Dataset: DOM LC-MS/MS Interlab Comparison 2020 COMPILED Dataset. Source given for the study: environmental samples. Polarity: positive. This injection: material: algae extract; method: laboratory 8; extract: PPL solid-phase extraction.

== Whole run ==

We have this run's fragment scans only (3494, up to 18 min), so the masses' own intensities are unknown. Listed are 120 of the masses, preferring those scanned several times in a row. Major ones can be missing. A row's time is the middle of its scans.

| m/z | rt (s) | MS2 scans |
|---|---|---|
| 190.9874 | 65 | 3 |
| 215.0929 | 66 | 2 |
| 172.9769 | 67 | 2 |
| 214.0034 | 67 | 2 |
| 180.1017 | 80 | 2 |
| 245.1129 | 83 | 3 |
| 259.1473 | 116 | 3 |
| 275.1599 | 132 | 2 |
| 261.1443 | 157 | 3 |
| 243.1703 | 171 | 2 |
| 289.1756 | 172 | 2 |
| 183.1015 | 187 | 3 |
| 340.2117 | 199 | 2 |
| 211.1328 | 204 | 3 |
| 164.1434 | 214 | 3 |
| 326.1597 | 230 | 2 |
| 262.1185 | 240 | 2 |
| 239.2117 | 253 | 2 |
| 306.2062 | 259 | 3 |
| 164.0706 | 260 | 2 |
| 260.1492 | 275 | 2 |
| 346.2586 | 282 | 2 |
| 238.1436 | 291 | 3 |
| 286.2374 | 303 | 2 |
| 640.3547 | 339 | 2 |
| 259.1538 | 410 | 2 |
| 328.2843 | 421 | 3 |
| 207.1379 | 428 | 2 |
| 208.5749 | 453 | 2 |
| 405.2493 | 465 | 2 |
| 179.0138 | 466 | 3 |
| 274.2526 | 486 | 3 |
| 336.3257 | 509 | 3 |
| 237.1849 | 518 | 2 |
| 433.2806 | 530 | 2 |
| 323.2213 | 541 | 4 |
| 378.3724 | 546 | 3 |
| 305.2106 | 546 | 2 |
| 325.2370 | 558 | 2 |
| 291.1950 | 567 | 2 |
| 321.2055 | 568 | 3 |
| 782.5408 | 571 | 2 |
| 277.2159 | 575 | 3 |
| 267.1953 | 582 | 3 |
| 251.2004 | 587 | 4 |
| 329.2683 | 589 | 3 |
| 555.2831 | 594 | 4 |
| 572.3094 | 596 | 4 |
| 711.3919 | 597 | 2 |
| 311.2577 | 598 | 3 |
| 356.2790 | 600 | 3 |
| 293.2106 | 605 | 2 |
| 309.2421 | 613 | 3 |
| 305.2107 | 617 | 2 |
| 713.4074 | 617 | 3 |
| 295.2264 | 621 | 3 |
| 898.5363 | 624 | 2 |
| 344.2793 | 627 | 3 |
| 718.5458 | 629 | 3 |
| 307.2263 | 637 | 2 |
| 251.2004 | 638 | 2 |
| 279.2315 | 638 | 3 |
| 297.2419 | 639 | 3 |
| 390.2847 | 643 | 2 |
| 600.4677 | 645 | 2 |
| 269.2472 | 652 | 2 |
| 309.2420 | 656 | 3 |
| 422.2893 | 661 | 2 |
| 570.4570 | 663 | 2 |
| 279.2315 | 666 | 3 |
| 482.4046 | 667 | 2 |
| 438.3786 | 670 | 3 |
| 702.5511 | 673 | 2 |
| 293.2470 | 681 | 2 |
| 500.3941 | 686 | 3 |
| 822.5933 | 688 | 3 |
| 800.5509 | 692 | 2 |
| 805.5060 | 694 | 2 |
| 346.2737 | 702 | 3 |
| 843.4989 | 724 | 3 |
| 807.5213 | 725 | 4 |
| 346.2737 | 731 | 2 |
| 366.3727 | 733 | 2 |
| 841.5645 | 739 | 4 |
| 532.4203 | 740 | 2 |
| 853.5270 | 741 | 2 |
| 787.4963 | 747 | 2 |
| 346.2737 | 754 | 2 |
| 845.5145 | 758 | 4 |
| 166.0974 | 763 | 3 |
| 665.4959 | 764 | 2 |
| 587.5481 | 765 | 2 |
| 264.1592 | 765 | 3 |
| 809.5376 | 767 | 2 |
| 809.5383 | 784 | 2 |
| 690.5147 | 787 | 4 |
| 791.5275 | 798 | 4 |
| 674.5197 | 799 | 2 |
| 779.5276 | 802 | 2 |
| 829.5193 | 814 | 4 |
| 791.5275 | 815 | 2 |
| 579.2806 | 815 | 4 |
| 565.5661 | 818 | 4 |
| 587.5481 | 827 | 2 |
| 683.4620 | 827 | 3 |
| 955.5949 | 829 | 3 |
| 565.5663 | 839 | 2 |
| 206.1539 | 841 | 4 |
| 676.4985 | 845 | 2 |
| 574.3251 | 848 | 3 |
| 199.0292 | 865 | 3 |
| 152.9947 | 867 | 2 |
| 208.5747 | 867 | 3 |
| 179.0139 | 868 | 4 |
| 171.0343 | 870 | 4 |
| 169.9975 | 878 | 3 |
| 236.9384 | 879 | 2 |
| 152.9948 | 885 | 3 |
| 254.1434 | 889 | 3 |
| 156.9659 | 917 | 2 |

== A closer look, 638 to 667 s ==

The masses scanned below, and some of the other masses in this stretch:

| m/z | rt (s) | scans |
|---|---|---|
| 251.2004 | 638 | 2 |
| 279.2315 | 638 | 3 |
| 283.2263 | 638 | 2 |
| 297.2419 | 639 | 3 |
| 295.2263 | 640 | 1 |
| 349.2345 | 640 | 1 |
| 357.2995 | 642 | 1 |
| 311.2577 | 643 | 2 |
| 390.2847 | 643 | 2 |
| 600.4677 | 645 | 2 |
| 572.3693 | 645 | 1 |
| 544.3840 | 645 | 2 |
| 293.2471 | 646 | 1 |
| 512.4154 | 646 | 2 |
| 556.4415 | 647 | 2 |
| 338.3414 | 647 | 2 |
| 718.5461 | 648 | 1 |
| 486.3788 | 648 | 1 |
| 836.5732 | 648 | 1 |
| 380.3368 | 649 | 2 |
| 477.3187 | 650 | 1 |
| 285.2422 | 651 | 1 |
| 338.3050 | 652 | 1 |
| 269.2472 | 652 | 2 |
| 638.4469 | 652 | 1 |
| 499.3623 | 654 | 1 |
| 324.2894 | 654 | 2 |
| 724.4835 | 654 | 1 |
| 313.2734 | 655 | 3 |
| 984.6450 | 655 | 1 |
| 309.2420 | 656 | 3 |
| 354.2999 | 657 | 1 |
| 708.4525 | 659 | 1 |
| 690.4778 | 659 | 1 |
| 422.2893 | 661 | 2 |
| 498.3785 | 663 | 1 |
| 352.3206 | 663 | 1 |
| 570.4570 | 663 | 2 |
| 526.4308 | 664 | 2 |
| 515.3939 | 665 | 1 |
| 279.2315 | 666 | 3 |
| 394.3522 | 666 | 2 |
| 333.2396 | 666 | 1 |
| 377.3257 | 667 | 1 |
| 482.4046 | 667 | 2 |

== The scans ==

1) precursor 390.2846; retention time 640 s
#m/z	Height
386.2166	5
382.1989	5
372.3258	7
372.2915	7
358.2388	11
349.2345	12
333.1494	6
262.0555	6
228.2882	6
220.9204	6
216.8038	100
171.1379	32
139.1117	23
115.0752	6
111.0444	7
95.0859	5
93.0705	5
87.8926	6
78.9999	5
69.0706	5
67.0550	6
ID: Composition C20H40NO6+; not identified further. This scan alone may not settle the call.

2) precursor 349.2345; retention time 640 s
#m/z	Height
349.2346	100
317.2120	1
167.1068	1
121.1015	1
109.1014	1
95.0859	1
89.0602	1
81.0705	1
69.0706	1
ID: Ion C19H34NaO4+, likely [M+Na]+ of C19H34O4; structure open. Another ion of the same compound would help confirm this. (p = 0.81).
Peak assignments:
  69.0706 C5H9+
  81.0705 C6H9+
  95.0859 C7H11+
  109.1014 C8H13+
  121.1015 C9H13+
  167.1068 C10H15O2+
  349.2346 precursor

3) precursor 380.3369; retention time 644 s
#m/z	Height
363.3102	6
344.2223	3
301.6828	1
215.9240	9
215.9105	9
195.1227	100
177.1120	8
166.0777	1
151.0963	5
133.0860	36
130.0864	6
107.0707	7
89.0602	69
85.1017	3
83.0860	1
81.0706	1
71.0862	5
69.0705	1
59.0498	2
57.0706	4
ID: Tentatively 3,6,9,12-Tetraoxatetracosan-1-ol, CCCCCCCCCCCCOCCOCCOCCOCCO or a related isomer (C20H42O5, [M+NH4]+). (p = 0.68). Class: Organooxygen compounds.
Peak assignments:
  71.0862 C5H11+
  107.0707 C4H11O3+
  151.0963 C6H15O4+
  195.1227 C8H19O5+
  363.3102 C20H43O5+ (NH3 lost)

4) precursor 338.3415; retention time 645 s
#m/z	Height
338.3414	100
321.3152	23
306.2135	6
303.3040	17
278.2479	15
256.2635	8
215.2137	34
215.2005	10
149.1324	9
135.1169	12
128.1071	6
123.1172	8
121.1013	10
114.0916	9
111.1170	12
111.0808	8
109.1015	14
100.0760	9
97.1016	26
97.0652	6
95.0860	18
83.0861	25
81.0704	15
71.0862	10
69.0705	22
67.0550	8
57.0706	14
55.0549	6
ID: Composition C22H44NO+; not identified further. (p = 1.00). Class: Fatty Acyls.
Peak assignments:
  55.0549 C4H7+
  57.0706 C4H9+
  67.0550 C5H7+
  69.0705 C5H9+
  71.0862 C5H11+
  81.0704 C6H9+
  83.0861 C6H11+
  95.0860 C7H11+
  97.0652 C6H9O+
  97.1016 C7H13+
  100.0760 C5H10NO+
  109.1015 C8H13+
  111.0808 C7H11O+
  111.1170 C8H15+
  114.0916 C6H12NO+
  121.1013 C9H13+
  123.1172 C9H15+
  128.1071 C7H14NO+
  135.1169 C10H15+
  149.1324 C11H17+
  256.2635 C16H34NO+ (C6H10 lost)
  321.3152 C22H41O+ (NH3 lost)
  338.3414 precursor

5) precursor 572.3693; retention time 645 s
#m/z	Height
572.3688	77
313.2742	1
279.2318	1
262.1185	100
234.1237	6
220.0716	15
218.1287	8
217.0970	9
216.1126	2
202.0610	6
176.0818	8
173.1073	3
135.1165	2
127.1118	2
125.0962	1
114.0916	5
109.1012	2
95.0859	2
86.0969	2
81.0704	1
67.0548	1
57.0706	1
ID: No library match. Formula candidates: C32H50N3O6+, score 0.31.

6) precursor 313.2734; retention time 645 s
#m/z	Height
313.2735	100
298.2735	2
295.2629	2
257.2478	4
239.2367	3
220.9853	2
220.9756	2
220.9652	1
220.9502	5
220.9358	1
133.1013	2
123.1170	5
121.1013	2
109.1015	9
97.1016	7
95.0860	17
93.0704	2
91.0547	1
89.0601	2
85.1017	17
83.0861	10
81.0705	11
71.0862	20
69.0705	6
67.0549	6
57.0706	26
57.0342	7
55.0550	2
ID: Probably MG 16:0, C19H38O4, as [M+H-H2O]+. (p = 0.83).
Peak assignments:
  55.0550 C4H7+
  57.0342 C3H5O+
  57.0706 C4H9+
  67.0549 C5H7+
  69.0705 C5H9+
  71.0862 C5H11+
  81.0705 C6H9+
  83.0861 C6H11+
  85.1017 C6H13+
  91.0547 C7H7+
  93.0704 C7H9+
  95.0860 C7H11+
  97.1016 C7H13+
  109.1015 C8H13+
  121.1013 C9H13+
  123.1170 C9H15+
  133.1013 C10H13+
  239.2367 C16H31O+ (C3H6O2 lost)
  257.2478 C16H33O2+ (C3H4O lost)
  295.2629 C19H35O2+ (H2O lost)
  313.2735 precursor

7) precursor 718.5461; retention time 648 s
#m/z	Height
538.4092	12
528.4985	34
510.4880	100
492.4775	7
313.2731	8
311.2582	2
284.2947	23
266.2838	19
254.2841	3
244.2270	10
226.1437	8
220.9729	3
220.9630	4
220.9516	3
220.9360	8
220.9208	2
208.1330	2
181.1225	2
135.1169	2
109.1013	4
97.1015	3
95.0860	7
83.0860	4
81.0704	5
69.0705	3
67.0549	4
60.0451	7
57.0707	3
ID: Ion C39H76NO10+, likely [M+H]+ of C39H75NO10; structure open. (p = 0.91). Class: Sphingolipids.
Peak assignments:
  60.0451 C2H6NO+
  81.0704 C6H9+
  95.0860 C7H11+
  226.1437 C12H20NO3+
  244.2270 C14H30NO2+
  266.2838 C18H36N+
  284.2947 C18H38NO+
  492.4775 C32H62NO2+
  510.4880 C32H64NO3+
  528.4985 C32H66NO4+
Possible structures for C39H75NO10 [M+H]+ (probability):
  CCCCCCCCCCCCCCCC(O)C(COC1OC(C(=O)OC)C(O)C(O)C1O)NC(=O)C(O)CCCCCCCCCCCC: 0.16
  something else: 0.84

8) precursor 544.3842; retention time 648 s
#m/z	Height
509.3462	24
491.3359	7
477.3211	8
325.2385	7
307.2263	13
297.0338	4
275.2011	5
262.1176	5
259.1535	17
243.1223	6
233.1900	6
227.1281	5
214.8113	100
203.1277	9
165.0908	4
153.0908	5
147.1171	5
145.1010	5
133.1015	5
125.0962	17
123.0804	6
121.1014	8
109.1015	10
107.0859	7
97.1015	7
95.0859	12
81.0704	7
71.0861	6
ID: Ion C29H54NO8+, likely [M+NH4]+ of C29H50O8; structure open.

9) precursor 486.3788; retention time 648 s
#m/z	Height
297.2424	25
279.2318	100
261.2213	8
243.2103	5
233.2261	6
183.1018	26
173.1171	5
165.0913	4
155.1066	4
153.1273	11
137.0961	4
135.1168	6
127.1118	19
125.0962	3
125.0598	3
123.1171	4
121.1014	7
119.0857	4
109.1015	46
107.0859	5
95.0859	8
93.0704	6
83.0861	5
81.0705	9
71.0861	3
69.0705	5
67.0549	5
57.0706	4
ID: Ion C27H52NO6+, likely [M+NH4]+ of C27H48O6; structure open. (p = 0.80).
Peak assignments:
  57.0706 C4H9+
  67.0549 C5H7+
  69.0705 C5H9+
  81.0705 C6H9+
  83.0861 C6H11+
  93.0704 C7H9+
  95.0859 C7H11+
  107.0859 C8H11+
  109.1015 C8H13+
  121.1014 C9H13+
  127.1118 C8H15O+
  135.1168 C10H15+
  153.1273 C10H17O+
  165.0913 C10H13O2+
  173.1171 C9H17O3+
  183.1018 C10H15O3+
  233.2261 C17H29+
  243.2103 C18H27+
  261.2213 C18H29O+
  279.2318 C18H31O2+
  297.2424 C18H33O3+

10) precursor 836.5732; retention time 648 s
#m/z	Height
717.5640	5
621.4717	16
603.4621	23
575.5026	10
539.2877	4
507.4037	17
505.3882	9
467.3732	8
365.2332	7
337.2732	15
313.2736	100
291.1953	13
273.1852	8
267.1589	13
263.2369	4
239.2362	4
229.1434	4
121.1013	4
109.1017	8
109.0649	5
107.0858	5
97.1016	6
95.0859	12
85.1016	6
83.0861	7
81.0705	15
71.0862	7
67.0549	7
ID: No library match. No formula scored well. Low-mass fragments fit 109.1017 C8H13+, 109.0649 C7H9O+, 97.1016 C7H13+, 95.0859 C7H11+, 85.1016 C6H13+, 83.0861 C6H11+.

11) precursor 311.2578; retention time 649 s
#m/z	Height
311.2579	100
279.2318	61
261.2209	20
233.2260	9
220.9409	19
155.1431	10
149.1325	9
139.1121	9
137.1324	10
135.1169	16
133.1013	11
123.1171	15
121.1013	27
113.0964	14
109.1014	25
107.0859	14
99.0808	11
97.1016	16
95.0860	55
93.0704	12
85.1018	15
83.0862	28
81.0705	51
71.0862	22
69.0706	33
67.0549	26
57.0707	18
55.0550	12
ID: Probably FA 18:2;O methyl ester, C19H34O3, as [M+H]+. (p = 0.74).
Peak assignments:
  55.0550 C4H7+
  57.0707 C4H9+
  67.0549 C5H7+
  69.0706 C5H9+
  71.0862 C5H11+
  81.0705 C6H9+
  83.0862 C6H11+
  85.1018 C6H13+
  93.0704 C7H9+
  95.0860 C7H11+
  97.1016 C7H13+
  99.0808 C6H11O+
  107.0859 C8H11+
  109.1014 C8H13+
  113.0964 C7H13O+
  121.1013 C9H13+
  123.1171 C9H15+
  133.1013 C10H13+
  135.1169 C10H15+
  137.1324 C10H17+
  139.1121 C9H15O+
  149.1325 C11H17+
  155.1431 C10H19O+
  233.2260 C17H29+ (C2H6O3 lost)
  261.2209 C18H29O+
  279.2318 C18H31O2+ (CH4O lost)
  311.2579 precursor

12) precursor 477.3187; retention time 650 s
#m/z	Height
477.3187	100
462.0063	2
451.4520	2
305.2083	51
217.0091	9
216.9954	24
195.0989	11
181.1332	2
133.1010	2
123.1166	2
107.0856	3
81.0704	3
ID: Ion C26H46NaO6+, likely [M+Na]+ of C26H46O6; structure open. This scan alone may not settle the call. (p = 0.84).
Peak assignments:
  81.0704 C6H9+
  107.0856 C8H11+
  123.1166 C9H15+
  133.1010 C10H13+
  195.0989 C9H16NaO3+
  305.2083 C17H30NaO3+
  477.3187 precursor

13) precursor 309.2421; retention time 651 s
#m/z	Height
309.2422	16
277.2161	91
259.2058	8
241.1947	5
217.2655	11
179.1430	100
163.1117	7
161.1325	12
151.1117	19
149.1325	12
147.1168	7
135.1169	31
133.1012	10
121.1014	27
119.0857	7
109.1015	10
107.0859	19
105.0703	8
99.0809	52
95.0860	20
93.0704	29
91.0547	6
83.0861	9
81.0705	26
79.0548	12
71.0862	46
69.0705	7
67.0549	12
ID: Tentatively the lipid FA 18:3;O methyl ester (C19H32O3, [M+H]+). (p = 0.65).
Peak assignments:
  67.0549 C5H7+
  69.0705 C5H9+
  71.0862 C5H11+
  79.0548 C6H7+
  81.0705 C6H9+
  83.0861 C6H11+
  91.0547 C7H7+
  93.0704 C7H9+
  95.0860 C7H11+
  99.0809 C6H11O+
  105.0703 C8H9+
  107.0859 C8H11+
  109.1015 C8H13+
  119.0857 C9H11+
  121.1014 C9H13+
  133.1012 C10H13+
  135.1169 C10H15+
  147.1168 C11H15+
  149.1325 C11H17+
  151.1117 C10H15O+
  161.1325 C12H17+
  163.1117 C11H15O+
  179.1430 C12H19O+
  241.1947 C18H25+
  259.2058 C18H27O+
  277.2161 C18H29O2+ (CH4O lost)
  309.2422 precursor

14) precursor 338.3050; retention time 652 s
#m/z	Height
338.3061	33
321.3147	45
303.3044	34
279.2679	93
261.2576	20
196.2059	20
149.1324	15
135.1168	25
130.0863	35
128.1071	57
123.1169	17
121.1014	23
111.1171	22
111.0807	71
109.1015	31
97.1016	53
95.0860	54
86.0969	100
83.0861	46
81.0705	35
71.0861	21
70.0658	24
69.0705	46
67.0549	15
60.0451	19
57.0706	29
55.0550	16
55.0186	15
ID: Tentative composition C21H40NO2+. (p = 0.79).
Peak assignments:
  55.0186 C3H3O+
  55.0550 C4H7+
  57.0706 C4H9+
  60.0451 C2H6NO+
  67.0549 C5H7+
  69.0705 C5H9+
  70.0658 C4H8N+
  71.0861 C5H11+
  81.0705 C6H9+
  83.0861 C6H11+
  86.0969 C5H12N+
  95.0860 C7H11+
  97.1016 C7H13+
  109.1015 C8H13+
  111.0807 C7H11O+
  111.1171 C8H15+
  121.1014 C9H13+
  123.1169 C9H15+
  128.1071 C7H14NO+
  130.0863 C6H12NO2+
  135.1168 C10H15+
  149.1324 C11H17+
  196.2059 C13H26N+
  261.2576 C19H33+ (C2H7NO2 lost)
  279.2679 C19H35O+ (C2H5NO lost)
  338.3061 precursor

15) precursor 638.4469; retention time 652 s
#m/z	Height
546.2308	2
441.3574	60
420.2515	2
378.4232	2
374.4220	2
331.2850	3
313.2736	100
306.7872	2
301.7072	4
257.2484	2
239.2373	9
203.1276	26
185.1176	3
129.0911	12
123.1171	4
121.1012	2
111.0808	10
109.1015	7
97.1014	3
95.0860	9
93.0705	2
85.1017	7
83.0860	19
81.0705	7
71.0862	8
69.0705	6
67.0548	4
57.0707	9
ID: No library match. Formula candidates: C32H64NO11+, score 0.64. The first would be C32H60O11 as [M+NH4]+. Under C32H64NO11+: assigned product ions: 441.3574 C26H49O5+, 313.2736 C19H37O3+, 239.2373 C16H31O+, 203.1276 C10H19O4+, 129.0911 C7H13O2+, 123.1171 C9H15+, 111.0808 C7H11O+, 109.1015 C8H13+, 95.0860 C7H11+, 85.1017 C6H13+, 83.0860 C6H11+, 81.0705 C6H9+, 71.0862 C5H11+, 69.0705 C5H9+, 57.0707 C4H9+.

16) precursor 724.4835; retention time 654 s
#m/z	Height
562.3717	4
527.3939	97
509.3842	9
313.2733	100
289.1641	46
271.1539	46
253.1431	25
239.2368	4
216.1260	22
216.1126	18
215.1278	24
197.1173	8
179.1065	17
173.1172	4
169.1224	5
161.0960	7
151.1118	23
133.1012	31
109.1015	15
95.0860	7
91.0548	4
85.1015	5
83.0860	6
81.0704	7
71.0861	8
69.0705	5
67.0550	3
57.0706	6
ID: Tentatively the lipid MGDG 27:1;O3 (C36H66O13, [M+NH4]+). (p = 0.87).
Peak assignments:
  57.0706 C4H9+
  69.0705 C5H9+
  71.0861 C5H11+
  81.0704 C6H9+
  83.0860 C6H11+
  85.1015 C6H13+
  91.0548 C7H7+
  95.0860 C7H11+
  109.1015 C8H13+
  133.1012 C10H13+
  151.1118 C10H15O+
  161.0960 C11H13O+
  169.1224 C10H17O2+
  173.1172 C9H17O3+
  179.1065 C11H15O2+
  197.1173 C11H17O3+
  215.1278 C11H19O4+
  239.2368 C16H31O+
  253.1431 C14H21O4+
  271.1539 C14H23O5+
  289.1641 C14H25O6+
  313.2733 C19H37O3+
  527.3939 C30H55O7+

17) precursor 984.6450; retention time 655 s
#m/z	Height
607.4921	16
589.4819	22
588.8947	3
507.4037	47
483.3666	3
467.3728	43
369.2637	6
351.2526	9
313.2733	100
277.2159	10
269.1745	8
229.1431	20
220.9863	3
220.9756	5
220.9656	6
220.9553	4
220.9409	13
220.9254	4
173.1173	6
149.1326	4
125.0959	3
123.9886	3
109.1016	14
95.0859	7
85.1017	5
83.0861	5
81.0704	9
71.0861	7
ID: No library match. No formula scored well. Low-mass fragments fit 173.1173 C9H17O3+, 109.1016 C8H13+, 95.0859 C7H11+, 81.0704 C6H9+, 71.0861 C5H11+.

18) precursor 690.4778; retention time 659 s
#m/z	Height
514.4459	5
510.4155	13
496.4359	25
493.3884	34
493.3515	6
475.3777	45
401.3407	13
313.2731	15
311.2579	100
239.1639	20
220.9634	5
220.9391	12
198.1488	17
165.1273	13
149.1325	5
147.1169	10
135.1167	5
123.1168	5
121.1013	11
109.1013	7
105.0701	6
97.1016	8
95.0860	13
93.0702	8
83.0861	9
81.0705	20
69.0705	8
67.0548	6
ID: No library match. No formula scored well. Losses from the precursor: C6H12O6 to 510.4155. Low-mass fragments fit 165.1273 C11H17O+, 147.1169 C11H15+, 123.1168 C9H15+, 121.1013 C9H13+, 109.1013 C8H13+, 105.0701 C8H9+, 97.1016 C7H13+, 95.0860 C7H11+, 93.0702 C7H9+, 83.0861 C6H11+, 81.0705 C6H9+, 67.0548 C5H7+.

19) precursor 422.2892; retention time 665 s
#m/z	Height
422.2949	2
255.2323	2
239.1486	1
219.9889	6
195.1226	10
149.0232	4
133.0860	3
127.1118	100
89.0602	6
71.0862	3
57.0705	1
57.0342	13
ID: Tentative composition C24H40NO5+. (p = 0.66).
Peak assignments:
  57.0342 C3H5O+
  127.1118 C8H15O+
  195.1226 C8H19O5+
  422.2949 precursor

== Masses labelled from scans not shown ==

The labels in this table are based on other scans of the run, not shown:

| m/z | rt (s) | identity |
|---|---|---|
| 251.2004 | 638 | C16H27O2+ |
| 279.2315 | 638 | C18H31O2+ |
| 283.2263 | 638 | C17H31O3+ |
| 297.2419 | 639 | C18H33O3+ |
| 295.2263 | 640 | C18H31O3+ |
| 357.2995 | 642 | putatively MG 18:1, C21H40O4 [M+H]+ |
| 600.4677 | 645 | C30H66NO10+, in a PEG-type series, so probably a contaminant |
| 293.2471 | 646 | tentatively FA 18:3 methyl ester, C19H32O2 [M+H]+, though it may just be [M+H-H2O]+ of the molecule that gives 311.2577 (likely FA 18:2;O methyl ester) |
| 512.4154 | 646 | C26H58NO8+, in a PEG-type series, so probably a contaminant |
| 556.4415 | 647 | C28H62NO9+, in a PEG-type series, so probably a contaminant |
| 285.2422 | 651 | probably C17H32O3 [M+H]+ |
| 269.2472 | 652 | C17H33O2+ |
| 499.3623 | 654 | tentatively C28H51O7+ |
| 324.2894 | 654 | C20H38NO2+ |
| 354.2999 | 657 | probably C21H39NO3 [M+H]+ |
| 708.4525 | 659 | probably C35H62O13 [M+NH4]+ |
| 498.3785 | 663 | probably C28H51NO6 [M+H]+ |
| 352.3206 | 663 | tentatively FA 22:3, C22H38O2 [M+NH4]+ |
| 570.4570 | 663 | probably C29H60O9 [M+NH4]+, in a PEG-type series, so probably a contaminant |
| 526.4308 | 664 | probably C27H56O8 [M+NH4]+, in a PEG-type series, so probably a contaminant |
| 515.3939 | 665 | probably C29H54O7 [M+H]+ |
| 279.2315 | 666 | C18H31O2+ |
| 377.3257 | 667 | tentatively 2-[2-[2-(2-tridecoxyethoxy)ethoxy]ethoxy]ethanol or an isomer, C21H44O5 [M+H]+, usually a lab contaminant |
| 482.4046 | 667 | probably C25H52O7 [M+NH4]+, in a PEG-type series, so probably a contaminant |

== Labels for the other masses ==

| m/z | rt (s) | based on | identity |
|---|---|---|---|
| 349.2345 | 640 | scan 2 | probably C19H34O4 [M+Na]+ |
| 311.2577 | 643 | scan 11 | likely FA 18:2;O methyl ester, C19H34O3 [M+H]+ |
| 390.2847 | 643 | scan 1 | probably C20H40NO6+ |
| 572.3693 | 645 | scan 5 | not assigned |
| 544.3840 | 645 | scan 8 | probably C29H50O8 [M+NH4]+ |
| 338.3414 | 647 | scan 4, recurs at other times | C22H44NO+ (perhaps background, or a peak's tail) |
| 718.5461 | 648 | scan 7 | probably C39H75NO10 [M+H]+ |
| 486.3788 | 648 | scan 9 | probably C27H48O6 [M+NH4]+ |
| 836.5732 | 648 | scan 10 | not assigned |
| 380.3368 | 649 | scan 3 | tentatively 3,6,9,12-Tetraoxatetracosan-1-ol or an isomer, C20H42O5 [M+NH4]+, usually a lab contaminant |
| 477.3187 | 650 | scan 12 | probably C26H46O6 [M+Na]+ |
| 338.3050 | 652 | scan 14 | tentatively C21H40NO2+ |
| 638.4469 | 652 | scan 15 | not assigned |
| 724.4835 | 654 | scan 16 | tentatively MGDG 27:1;O3, C36H66O13 [M+NH4]+ |
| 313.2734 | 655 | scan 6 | likely MG 16:0, C19H38O4 [M+H-H2O]+ |
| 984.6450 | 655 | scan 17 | not assigned |
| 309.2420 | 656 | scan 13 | tentatively FA 18:3;O methyl ester, C19H32O3 [M+H]+ |
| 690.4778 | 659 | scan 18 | not assigned |
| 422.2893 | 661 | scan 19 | tentatively C24H40NO5+ |
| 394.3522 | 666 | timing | probably [M+NH4]+ of the molecule that gives 377.3257 (C21H44O5), usually a lab contaminant |
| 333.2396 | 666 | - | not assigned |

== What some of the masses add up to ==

- At 667 s, 2 masses probably come from one molecule, tentatively 2-[2-[2-(2-tridecoxyethoxy)ethoxy]ethoxy]ethanol or an isomer (C21H44O5), usually a lab contaminant: 377.3257 [M+H]+ and 394.3522 [M+NH4]+.